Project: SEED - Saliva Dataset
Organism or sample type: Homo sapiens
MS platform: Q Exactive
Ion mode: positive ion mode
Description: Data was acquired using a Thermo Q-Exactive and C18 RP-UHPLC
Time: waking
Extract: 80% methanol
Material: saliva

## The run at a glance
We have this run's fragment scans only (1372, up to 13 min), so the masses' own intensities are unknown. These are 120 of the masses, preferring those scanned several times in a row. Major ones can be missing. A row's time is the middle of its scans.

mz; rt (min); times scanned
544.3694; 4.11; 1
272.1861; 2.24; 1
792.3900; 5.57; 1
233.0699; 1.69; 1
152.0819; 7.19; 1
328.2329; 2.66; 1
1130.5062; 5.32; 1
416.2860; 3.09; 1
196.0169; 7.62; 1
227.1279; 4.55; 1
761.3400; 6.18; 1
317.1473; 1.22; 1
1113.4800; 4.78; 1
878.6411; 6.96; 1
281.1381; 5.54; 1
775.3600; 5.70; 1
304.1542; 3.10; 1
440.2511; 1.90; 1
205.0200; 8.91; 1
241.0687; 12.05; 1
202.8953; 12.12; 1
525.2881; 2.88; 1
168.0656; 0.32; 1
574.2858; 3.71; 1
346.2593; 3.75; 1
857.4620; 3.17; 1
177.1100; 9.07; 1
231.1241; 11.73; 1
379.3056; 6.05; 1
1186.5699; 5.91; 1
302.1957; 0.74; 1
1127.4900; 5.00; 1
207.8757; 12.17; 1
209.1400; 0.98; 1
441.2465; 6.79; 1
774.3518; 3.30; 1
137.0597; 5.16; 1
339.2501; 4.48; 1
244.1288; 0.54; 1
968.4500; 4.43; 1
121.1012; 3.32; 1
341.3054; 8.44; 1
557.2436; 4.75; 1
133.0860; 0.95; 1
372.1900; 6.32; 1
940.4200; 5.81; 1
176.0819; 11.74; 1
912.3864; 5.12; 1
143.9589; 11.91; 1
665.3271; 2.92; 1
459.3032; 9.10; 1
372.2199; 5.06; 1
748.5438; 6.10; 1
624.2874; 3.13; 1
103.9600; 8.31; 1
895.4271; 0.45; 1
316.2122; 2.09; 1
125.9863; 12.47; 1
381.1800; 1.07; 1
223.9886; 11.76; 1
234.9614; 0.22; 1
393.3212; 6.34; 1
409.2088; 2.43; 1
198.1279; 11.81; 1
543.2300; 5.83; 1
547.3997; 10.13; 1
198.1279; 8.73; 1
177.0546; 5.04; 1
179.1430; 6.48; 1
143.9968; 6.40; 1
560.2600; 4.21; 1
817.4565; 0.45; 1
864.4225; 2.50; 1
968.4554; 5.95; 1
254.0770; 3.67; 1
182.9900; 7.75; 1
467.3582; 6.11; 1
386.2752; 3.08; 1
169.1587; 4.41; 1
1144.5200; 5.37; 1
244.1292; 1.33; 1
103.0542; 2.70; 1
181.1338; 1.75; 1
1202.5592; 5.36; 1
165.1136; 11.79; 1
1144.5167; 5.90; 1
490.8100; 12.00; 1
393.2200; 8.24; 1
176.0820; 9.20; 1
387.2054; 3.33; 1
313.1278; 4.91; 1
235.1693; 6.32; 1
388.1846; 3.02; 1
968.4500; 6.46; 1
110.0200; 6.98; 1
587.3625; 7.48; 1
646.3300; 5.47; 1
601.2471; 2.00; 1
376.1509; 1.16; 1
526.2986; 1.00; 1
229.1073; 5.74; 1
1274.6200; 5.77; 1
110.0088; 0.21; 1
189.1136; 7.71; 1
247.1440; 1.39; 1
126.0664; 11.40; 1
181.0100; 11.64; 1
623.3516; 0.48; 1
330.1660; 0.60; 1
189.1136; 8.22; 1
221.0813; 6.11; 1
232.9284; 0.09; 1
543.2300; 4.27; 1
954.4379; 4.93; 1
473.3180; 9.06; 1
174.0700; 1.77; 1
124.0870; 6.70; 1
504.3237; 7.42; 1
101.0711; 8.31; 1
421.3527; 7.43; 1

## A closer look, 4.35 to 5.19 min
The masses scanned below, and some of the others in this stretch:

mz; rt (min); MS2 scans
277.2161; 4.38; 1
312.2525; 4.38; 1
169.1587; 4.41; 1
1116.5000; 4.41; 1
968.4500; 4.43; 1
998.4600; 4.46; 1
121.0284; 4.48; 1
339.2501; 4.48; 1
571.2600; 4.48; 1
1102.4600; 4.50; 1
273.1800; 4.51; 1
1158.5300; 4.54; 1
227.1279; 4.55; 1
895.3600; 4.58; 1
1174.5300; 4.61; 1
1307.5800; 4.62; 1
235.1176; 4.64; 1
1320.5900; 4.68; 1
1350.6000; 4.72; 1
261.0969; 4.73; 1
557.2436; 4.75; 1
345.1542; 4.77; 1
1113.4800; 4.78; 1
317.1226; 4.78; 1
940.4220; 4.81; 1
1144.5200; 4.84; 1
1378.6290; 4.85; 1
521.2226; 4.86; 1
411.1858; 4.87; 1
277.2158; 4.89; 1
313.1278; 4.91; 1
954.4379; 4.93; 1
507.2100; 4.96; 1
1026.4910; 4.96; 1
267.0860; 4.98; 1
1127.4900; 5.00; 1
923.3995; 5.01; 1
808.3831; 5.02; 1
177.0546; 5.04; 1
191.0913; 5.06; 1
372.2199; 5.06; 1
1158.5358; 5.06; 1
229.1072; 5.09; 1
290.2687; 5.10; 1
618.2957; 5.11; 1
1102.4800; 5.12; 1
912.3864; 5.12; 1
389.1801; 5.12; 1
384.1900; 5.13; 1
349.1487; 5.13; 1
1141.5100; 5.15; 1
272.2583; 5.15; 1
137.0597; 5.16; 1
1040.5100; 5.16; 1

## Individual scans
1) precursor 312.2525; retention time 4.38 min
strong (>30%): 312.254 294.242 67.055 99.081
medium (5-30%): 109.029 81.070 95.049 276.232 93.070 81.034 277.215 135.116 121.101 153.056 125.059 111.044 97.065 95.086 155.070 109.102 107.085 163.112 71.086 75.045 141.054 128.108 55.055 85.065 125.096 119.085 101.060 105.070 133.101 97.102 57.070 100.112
Ion formula C18H34NO3+; adduct and structure open.
Peak formulas, by exact mass: 55.055 = C4H7+; 57.070 = C4H9+; 67.055 = C5H7+; 71.086 = C5H11+; 75.045 = C3H7O2+; 81.034 = C5H5O+; 81.070 = C6H9+; 85.065 = C5H9O+; 93.070 = C7H9+; 95.049 = C6H7O+; 95.086 = C7H11+; 97.065 = C6H9O+; 97.102 = C7H13+; 99.081 = C6H11O+; 100.112 = C6H14N+; 101.060 = C5H9O2+; 105.070 = C8H9+; 107.085 = C8H11+; 109.029 = C6H5O2+; 109.102 = C8H13+; 111.044 = C6H7O2+; 119.085 = C9H11+; 121.101 = C9H13+ (loss of C9H21NO3); 125.059 = C7H9O2+ (loss of C11H25NO); 125.096 = C8H13O+ (loss of C10H21NO2); 128.108 = C7H14NO+ (loss of C11H20O2); 133.101 = C10H13+; 135.116 = C10H15+ (loss of C8H19NO3); 141.054 = C7H9O3+ (loss of C11H25N); 153.056 = C8H9O3+; 155.070 = C8H11O3+ (loss of C10H23N); 163.112 = C11H15O+; 276.232 = C18H30NO+ (loss of 2 H2O); 277.215 = C18H29O2+ (loss of H2O + NH3); 294.242 = C18H32NO2+ (loss of H2O); 312.254 = C18H34NO3+ precursor

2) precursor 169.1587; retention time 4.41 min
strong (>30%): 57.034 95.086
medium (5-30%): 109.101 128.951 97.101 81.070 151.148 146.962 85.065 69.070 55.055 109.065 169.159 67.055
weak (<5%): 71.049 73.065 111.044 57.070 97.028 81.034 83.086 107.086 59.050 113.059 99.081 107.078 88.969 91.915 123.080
Ion formula C11H21O+; adduct and structure open.
Peak formulas, by exact mass: 55.055 = C4H7+ (loss of C7H14O); 57.034 = C3H5O+ (loss of C8H16); 67.055 = C5H7+ (loss of C6H14O); 69.070 = C5H9+ (loss of C6H12O); 71.049 = C4H7O+ (loss of C7H14); 81.070 = C6H9+ (loss of C5H12O); 85.065 = C5H9O+ (loss of C6H12); 95.086 = C7H11+ (loss of C4H10O); 97.101 = C7H13+ (loss of C4H8O); 109.101 = C8H13+ (loss of C3H8O); 151.148 = C11H19+ (loss of H2O); 169.159 = C11H21O+ precursor

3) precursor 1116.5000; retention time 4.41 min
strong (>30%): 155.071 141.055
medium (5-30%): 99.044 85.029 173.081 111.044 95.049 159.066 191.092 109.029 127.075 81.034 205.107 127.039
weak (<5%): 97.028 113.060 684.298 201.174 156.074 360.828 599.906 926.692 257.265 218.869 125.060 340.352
By mass alone: 159.066 C7H11O4+, 155.071 C8H11O3+, 141.055 C7H9O3+, 127.075 C7H11O2+, 127.039 C6H7O3+, 111.044 C6H7O2+, 109.029 C6H5O2+, 99.044 C5H7O2+, 95.049 C6H7O+, 85.029 C4H5O2+, 81.034 C5H5O+.

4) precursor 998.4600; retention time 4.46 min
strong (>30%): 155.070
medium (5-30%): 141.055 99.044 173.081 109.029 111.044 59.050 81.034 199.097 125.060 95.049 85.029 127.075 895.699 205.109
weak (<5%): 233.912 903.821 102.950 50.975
By mass alone: 155.070 C8H11O3+, 141.055 C7H9O3+, 125.060 C7H9O2+, 111.044 C6H7O2+, 109.029 C6H5O2+, 99.044 C5H7O2+, 95.049 C6H7O+, 85.029 C4H5O2+, 81.034 C5H5O+, 59.050 C3H7O+.

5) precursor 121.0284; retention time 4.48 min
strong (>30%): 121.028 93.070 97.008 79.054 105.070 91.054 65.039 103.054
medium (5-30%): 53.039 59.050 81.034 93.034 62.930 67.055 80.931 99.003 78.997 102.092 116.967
Ion formula probably C7H5O2+.

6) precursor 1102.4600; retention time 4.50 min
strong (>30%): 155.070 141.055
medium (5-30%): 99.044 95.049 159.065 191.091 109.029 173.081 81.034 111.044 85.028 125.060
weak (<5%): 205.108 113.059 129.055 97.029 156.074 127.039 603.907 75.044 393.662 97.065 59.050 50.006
By mass alone: 155.070 C8H11O3+, 141.055 C7H9O3+, 125.060 C7H9O2+, 111.044 C6H7O2+, 109.029 C6H5O2+, 99.044 C5H7O2+, 95.049 C6H7O+, 85.028 C4H5O2+, 81.034 C5H5O+.

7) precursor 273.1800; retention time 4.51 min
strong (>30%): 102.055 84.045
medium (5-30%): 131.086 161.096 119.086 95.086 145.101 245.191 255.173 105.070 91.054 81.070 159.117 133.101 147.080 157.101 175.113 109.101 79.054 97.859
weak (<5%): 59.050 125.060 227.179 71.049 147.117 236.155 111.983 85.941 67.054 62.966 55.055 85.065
By mass alone: 109.101 C8H13+, 102.055 C4H8NO2+, 95.086 C7H11+, 84.045 C4H6NO+, 81.070 C6H9+, 79.054 C6H7+. Often a marker: 84.045 (glutamate or glutamine fragment); isomers are possible. Formula candidates: C13H25N2O4+, score 0.15.

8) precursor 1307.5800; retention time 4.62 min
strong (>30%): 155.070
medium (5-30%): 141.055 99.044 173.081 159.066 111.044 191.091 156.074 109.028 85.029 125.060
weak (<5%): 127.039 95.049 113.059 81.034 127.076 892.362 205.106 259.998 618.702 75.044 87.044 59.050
By mass alone: 173.081 C8H13O4+, 159.066 C7H11O4+, 155.070 C8H11O3+, 141.055 C7H9O3+, 125.060 C7H9O2+, 111.044 C6H7O2+, 109.028 C6H5O2+, 99.044 C5H7O2+, 85.029 C4H5O2+.

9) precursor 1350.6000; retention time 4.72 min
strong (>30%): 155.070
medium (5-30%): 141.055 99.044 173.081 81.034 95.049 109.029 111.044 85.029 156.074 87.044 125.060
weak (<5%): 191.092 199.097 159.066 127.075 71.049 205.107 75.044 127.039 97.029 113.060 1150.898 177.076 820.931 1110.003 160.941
By mass alone: 155.070 C8H11O3+, 141.055 C7H9O3+, 125.060 C7H9O2+, 111.044 C6H7O2+, 109.029 C6H5O2+, 99.044 C5H7O2+, 95.049 C6H7O+, 87.044 C4H7O2+, 85.029 C4H5O2+, 81.034 C5H5O+.

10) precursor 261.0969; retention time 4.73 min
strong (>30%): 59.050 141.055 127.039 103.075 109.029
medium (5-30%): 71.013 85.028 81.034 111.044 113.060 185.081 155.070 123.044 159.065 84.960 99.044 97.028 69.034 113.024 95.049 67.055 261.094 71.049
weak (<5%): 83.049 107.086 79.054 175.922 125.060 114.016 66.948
Ion formula C11H17O7+; adduct and structure open.
Peak formulas, by exact mass: 59.050 = C3H7O+; 67.055 = C5H7+ (loss of C6H10O7); 69.034 = C4H5O+ (loss of C7H12O6); 71.013 = C3H3O2+ (loss of C8H14O5); 71.049 = C4H7O+ (loss of C7H10O6); 79.054 = C6H7+ (loss of C5H10O7); 81.034 = C5H5O+ (loss of C6H12O6); 83.049 = C5H7O+ (loss of C6H10O6); 85.028 = C4H5O2+ (loss of C7H12O5); 95.049 = C6H7O+ (loss of C5H10O6); 97.028 = C5H5O2+ (loss of C6H12O5); 99.044 = C5H7O2+ (loss of C6H10O5); 103.075 = C5H11O2+ (loss of C6H6O5); 107.086 = C8H11+ (loss of C3H6O7); 109.029 = C6H5O2+ (loss of C5H12O5); 111.044 = C6H7O2+ (loss of C5H10O5); 113.024 = C5H5O3+ (loss of C6H12O4); 113.060 = C6H9O2+ (loss of C5H8O5); 123.044 = C7H7O2+ (loss of C4H10O5); 127.039 = C6H7O3+ (loss of C5H10O4); 141.055 = C7H9O3+ (loss of C4H8O4); 155.070 = C8H11O3+ (loss of C3H6O4); 159.065 = C7H11O4+ (loss of C4H6O3); 185.081 = C9H13O4+ (loss of C2H4O3); 261.094 = C11H17O7+ precursor

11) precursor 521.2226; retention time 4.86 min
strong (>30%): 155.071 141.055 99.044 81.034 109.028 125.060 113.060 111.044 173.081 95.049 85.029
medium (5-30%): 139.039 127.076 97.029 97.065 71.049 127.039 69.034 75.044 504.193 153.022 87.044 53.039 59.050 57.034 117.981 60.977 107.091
Ion formula C23H37O13+; adduct and structure open.
Peak formulas, by exact mass: 53.039 = C4H5+; 57.034 = C3H5O+; 59.050 = C3H7O+; 69.034 = C4H5O+; 71.049 = C4H7O+; 75.044 = C3H7O2+; 81.034 = C5H5O+; 85.029 = C4H5O2+; 87.044 = C4H7O2+; 95.049 = C6H7O+; 97.029 = C5H5O2+; 97.065 = C6H9O+; 99.044 = C5H7O2+; 109.028 = C6H5O2+; 111.044 = C6H7O2+; 113.060 = C6H9O2+; 125.060 = C7H9O2+; 127.039 = C6H7O3+; 127.076 = C7H11O2+; 139.039 = C7H7O3+; 141.055 = C7H9O3+; 155.071 = C8H11O3+; 173.081 = C8H13O4+

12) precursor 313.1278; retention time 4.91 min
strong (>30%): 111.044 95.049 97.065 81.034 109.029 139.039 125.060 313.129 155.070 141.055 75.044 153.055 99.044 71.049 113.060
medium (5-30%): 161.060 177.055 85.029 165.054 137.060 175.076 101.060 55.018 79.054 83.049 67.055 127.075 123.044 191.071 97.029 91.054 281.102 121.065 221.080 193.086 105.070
Ion formula probably C15H21O7+.
Peak formulas, by exact mass: 55.018 = C3H3O+; 67.055 = C5H7+; 71.049 = C4H7O+; 75.044 = C3H7O2+; 79.054 = C6H7+; 81.034 = C5H5O+; 83.049 = C5H7O+; 85.029 = C4H5O2+; 91.054 = C7H7+; 95.049 = C6H7O+; 97.029 = C5H5O2+; 97.065 = C6H9O+; 99.044 = C5H7O2+; 101.060 = C5H9O2+; 105.070 = C8H9+; 109.029 = C6H5O2+; 111.044 = C6H7O2+; 113.060 = C6H9O2+; 121.065 = C8H9O+ (loss of C7H12O6); 123.044 = C7H7O2+ (loss of C8H14O5); 125.060 = C7H9O2+ (loss of C8H12O5); 127.075 = C7H11O2+ (loss of C8H10O5); 137.060 = C8H9O2+ (loss of C7H12O5); 139.039 = C7H7O3+ (loss of C8H14O4); 141.055 = C7H9O3+ (loss of C8H12O4); 153.055 = C8H9O3+ (loss of C7H12O4); 155.070 = C8H11O3+ (loss of C7H10O4); 161.060 = C10H9O2+ (loss of C5H12O5); 165.054 = C9H9O3+ (loss of C6H12O4); 175.076 = C11H11O2+ (loss of C4H10O5); 177.055 = C10H9O3+ (loss of C5H12O4); 191.071 = C11H11O3+ (loss of C4H10O4); 193.086 = C11H13O3+ (loss of C4H8O4); 221.080 = C12H13O4+ (loss of C3H8O3); 281.102 = C14H17O6+ (loss of CH4O); 313.129 = C15H21O7+ precursor

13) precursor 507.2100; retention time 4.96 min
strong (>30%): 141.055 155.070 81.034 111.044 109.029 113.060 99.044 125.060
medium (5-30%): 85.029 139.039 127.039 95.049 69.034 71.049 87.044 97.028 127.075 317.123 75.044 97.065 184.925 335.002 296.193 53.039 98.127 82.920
Ion formula C22H35O13+; adduct and structure open.
Peak formulas, by exact mass: 53.039 = C4H5+; 69.034 = C4H5O+; 71.049 = C4H7O+; 75.044 = C3H7O2+; 81.034 = C5H5O+; 85.029 = C4H5O2+; 87.044 = C4H7O2+; 95.049 = C6H7O+; 97.028 = C5H5O2+; 97.065 = C6H9O+; 99.044 = C5H7O2+; 109.029 = C6H5O2+; 111.044 = C6H7O2+; 113.060 = C6H9O2+; 125.060 = C7H9O2+; 127.039 = C6H7O3+; 127.075 = C7H11O2+; 139.039 = C7H7O3+; 141.055 = C7H9O3+; 155.070 = C8H11O3+; 317.123 = C14H21O8+ (loss of C8H14O5)

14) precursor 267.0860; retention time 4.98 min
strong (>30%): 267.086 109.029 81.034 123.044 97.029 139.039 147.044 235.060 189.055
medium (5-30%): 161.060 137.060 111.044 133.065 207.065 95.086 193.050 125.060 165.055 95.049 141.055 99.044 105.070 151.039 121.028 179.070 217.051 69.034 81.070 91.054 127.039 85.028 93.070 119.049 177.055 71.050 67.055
Ion formula probably C13H15O6+.
Peak formulas, by exact mass: 67.055 = C5H7+; 69.034 = C4H5O+ (loss of C9H10O5); 71.050 = C4H7O+ (loss of C9H8O5); 81.034 = C5H5O+ (loss of C8H10O5); 81.070 = C6H9+ (loss of C7H6O6); 85.028 = C4H5O2+ (loss of C9H10O4); 91.054 = C7H7+ (loss of C6H8O6); 93.070 = C7H9+ (loss of C6H6O6); 95.049 = C6H7O+ (loss of C7H8O5); 95.086 = C7H11+ (loss of C6H4O6); 97.029 = C5H5O2+ (loss of C8H10O4); 99.044 = C5H7O2+ (loss of C8H8O4); 105.070 = C8H9+ (loss of C5H6O6); 109.029 = C6H5O2+ (loss of C7H10O4); 111.044 = C6H7O2+ (loss of C7H8O4); 119.049 = C8H7O+ (loss of C5H8O5); 121.028 = C7H5O2+ (loss of C6H10O4); 123.044 = C7H7O2+ (loss of C6H8O4); 125.060 = C7H9O2+ (loss of C6H6O4); 127.039 = C6H7O3+ (loss of C7H8O3); 133.065 = C9H9O+ (loss of C4H6O5); 137.060 = C8H9O2+ (loss of C5H6O4); 139.039 = C7H7O3+ (loss of C6H8O3); 141.055 = C7H9O3+ (loss of C6H6O3); 147.044 = C9H7O2+ (loss of C4H8O4); 151.039 = C8H7O3+ (loss of C5H8O3); 161.060 = C10H9O2+ (loss of C3H6O4); 165.055 = C9H9O3+ (loss of C4H6O3); 177.055 = C10H9O3+ (loss of C3H6O3); 179.070 = C10H11O3+ (loss of C3H4O3); 189.055 = C11H9O3+ (loss of C2H6O3); 193.050 = C10H9O4+ (loss of C3H6O2); 207.065 = C11H11O4+ (loss of C2H4O2); 217.051 = C12H9O4+; 235.060 = C12H11O5+ (loss of CH4O); 267.086 = C13H15O6+ precursor

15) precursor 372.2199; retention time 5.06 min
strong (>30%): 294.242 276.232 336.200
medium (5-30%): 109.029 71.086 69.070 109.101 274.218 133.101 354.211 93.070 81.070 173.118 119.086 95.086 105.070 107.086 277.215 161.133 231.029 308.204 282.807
Ion formula C19H34NO4S+; adduct and structure open.
Peak formulas, by exact mass: 69.070 = C5H9+; 71.086 = C5H11+; 81.070 = C6H9+; 93.070 = C7H9+; 95.086 = C7H11+; 105.070 = C8H9+; 107.086 = C8H11+; 109.029 = C6H5O2+; 109.101 = C8H13+; 119.086 = C9H11+; 133.101 = C10H13+; 161.133 = C12H17+; 173.118 = C9H17O3+ (loss of C10H17NOS); 274.218 = C18H28NO+; 276.232 = C18H30NO+ (loss of CH4O3S); 294.242 = C18H32NO2+ (loss of CH2O2S); 308.204 = C18H30NOS+ (loss of CH2O2 + H2O); 336.200 = C19H30NO2S+ (loss of 2 H2O); 354.211 = C19H32NO3S+ (loss of H2O)

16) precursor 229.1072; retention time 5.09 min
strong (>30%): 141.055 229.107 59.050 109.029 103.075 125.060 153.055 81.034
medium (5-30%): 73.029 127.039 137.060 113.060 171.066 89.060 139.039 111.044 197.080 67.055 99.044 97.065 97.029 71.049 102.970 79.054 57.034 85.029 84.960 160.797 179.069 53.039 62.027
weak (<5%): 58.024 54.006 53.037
Ion formula C11H17O5+; adduct and structure open.
Peak formulas, by exact mass: 53.039 = C4H5+ (loss of C7H12O5); 57.034 = C3H5O+ (loss of C8H12O4); 59.050 = C3H7O+ (loss of C8H10O4); 67.055 = C5H7+ (loss of C6H10O5); 71.049 = C4H7O+ (loss of C7H10O4); 73.029 = C3H5O2+ (loss of C8H12O3); 79.054 = C6H7+ (loss of C5H10O5); 81.034 = C5H5O+ (loss of C6H12O4); 85.029 = C4H5O2+ (loss of C7H12O3); 89.060 = C4H9O2+ (loss of C7H8O3); 97.029 = C5H5O2+ (loss of C6H12O3); 97.065 = C6H9O+ (loss of C5H8O4); 99.044 = C5H7O2+ (loss of C6H10O3); 103.075 = C5H11O2+ (loss of C6H6O3); 109.029 = C6H5O2+ (loss of C5H12O3); 111.044 = C6H7O2+ (loss of C5H10O3); 113.060 = C6H9O2+ (loss of C5H8O3); 125.060 = C7H9O2+ (loss of C4H8O3); 127.039 = C6H7O3+ (loss of C5H10O2); 137.060 = C8H9O2+ (loss of C3H8O3); 139.039 = C7H7O3+ (loss of C4H10O2); 141.055 = C7H9O3+ (loss of C4H8O2); 153.055 = C8H9O3+ (loss of C3H8O2); 171.066 = C8H11O4+ (loss of C3H6O); 229.107 = C11H17O5+ precursor

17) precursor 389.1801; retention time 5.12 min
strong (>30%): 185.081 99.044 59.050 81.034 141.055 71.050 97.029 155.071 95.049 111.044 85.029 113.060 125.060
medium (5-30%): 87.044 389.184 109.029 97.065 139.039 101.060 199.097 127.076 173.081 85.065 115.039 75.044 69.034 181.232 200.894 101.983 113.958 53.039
Formula candidates: C18H29O9+, score 0.82. The first would be C18H28O9 as [M+H]+. Assuming C18H29O9+: assigned ions: 199.097 C10H15O4+, 185.081 C9H13O4+, 173.081 C8H13O4+, 155.071 C8H11O3+, 141.055 C7H9O3+, 139.039 C7H7O3+, 127.076 C7H11O2+, 125.060 C7H9O2+, 115.039 C5H7O3+, 113.060 C6H9O2+, 111.044 C6H7O2+, 109.029 C6H5O2+, 101.060 C5H9O2+, 99.044 C5H7O2+, 97.065 C6H9O+, 97.029 C5H5O2+, 95.049 C6H7O+, 87.044 C4H7O2+, 85.065 C5H9O+, 85.029 C4H5O2+, 81.034 C5H5O+, 75.044 C3H7O2+, 71.050 C4H7O+, 69.034 C4H5O+, 59.050 C3H7O+, 53.039 C4H5+.

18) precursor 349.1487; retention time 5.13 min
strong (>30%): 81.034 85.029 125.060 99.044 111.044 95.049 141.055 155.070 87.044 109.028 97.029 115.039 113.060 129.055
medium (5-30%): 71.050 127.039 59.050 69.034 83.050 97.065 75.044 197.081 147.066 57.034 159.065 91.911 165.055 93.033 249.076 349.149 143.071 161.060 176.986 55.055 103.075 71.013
Ion formula C15H25O9+; adduct and structure open.
Peak formulas, by exact mass: 55.055 = C4H7+; 57.034 = C3H5O+; 59.050 = C3H7O+; 69.034 = C4H5O+; 71.013 = C3H3O2+; 71.050 = C4H7O+; 75.044 = C3H7O2+; 81.034 = C5H5O+; 83.050 = C5H7O+; 85.029 = C4H5O2+; 87.044 = C4H7O2+; 93.033 = C6H5O+; 95.049 = C6H7O+; 97.029 = C5H5O2+; 97.065 = C6H9O+; 99.044 = C5H7O2+; 103.075 = C5H11O2+; 109.028 = C6H5O2+; 111.044 = C6H7O2+; 113.060 = C6H9O2+; 115.039 = C5H7O3+; 125.060 = C7H9O2+; 127.039 = C6H7O3+; 129.055 = C6H9O3+; 141.055 = C7H9O3+; 143.071 = C7H11O3+; 147.066 = C6H11O4+; 155.070 = C8H11O3+ (loss of C7H14O6); 159.065 = C7H11O4+ (loss of C8H14O5); 161.060 = C10H9O2+; 165.055 = C9H9O3+; 197.081 = C10H13O4+ (loss of C5H12O5); 249.076 = C13H13O5+; 349.149 = C15H25O9+ precursor

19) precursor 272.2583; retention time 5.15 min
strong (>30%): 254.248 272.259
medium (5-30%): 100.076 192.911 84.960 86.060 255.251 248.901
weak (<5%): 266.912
Ion C16H34NO2+, likely [M+H]+ of C16H33NO2; structure open.
Peak formulas, by exact mass: 86.060 = C4H8NO+ (loss of C12H26O); 100.076 = C5H10NO+ (loss of C11H24O); 254.248 = C16H32NO+ (loss of H2O); 272.259 = C16H34NO2+ precursor
Structure candidates for C16H33NO2 [M+H]+, most likely first: 0.11 CCCCCCCCCCCCN1CCOC(O)C1 (in silico); 0.89 not listed

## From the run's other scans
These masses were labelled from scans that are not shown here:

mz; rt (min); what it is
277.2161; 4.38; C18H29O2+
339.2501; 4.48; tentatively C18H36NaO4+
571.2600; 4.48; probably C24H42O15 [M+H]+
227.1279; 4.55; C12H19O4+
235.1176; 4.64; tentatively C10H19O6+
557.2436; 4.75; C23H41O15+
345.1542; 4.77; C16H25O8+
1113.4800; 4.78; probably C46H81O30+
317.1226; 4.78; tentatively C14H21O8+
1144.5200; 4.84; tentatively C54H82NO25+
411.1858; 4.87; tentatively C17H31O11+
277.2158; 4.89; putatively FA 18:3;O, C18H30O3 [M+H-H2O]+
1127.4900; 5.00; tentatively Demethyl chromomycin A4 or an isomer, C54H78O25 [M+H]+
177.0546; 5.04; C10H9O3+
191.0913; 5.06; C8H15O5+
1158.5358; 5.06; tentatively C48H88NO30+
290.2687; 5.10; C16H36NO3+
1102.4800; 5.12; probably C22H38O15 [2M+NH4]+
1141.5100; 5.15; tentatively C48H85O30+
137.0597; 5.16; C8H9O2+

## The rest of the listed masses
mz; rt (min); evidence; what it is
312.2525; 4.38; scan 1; C18H34NO3+
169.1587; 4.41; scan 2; C11H21O+
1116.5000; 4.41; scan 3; unknown
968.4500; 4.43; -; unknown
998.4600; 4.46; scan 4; unknown
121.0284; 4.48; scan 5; tentatively C7H5O2+
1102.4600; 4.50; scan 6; unknown
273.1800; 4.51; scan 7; unknown
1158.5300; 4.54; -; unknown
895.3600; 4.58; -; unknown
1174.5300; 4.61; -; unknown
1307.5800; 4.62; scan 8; unknown
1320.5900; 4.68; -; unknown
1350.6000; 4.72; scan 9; unknown
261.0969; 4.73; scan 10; C11H17O7+
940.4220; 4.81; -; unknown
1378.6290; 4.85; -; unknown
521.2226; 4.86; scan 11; C23H37O13+
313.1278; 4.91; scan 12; tentatively C15H21O7+
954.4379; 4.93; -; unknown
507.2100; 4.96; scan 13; C22H35O13+
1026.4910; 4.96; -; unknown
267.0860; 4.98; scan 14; tentatively C13H15O6+
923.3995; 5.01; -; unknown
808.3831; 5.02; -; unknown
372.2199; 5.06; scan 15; C19H34NO4S+
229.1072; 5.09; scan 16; C11H17O5+
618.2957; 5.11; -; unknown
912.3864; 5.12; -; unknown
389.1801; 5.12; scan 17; unknown
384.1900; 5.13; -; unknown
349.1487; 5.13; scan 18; C15H25O9+
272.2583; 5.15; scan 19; probably C16H33NO2 [M+H]+
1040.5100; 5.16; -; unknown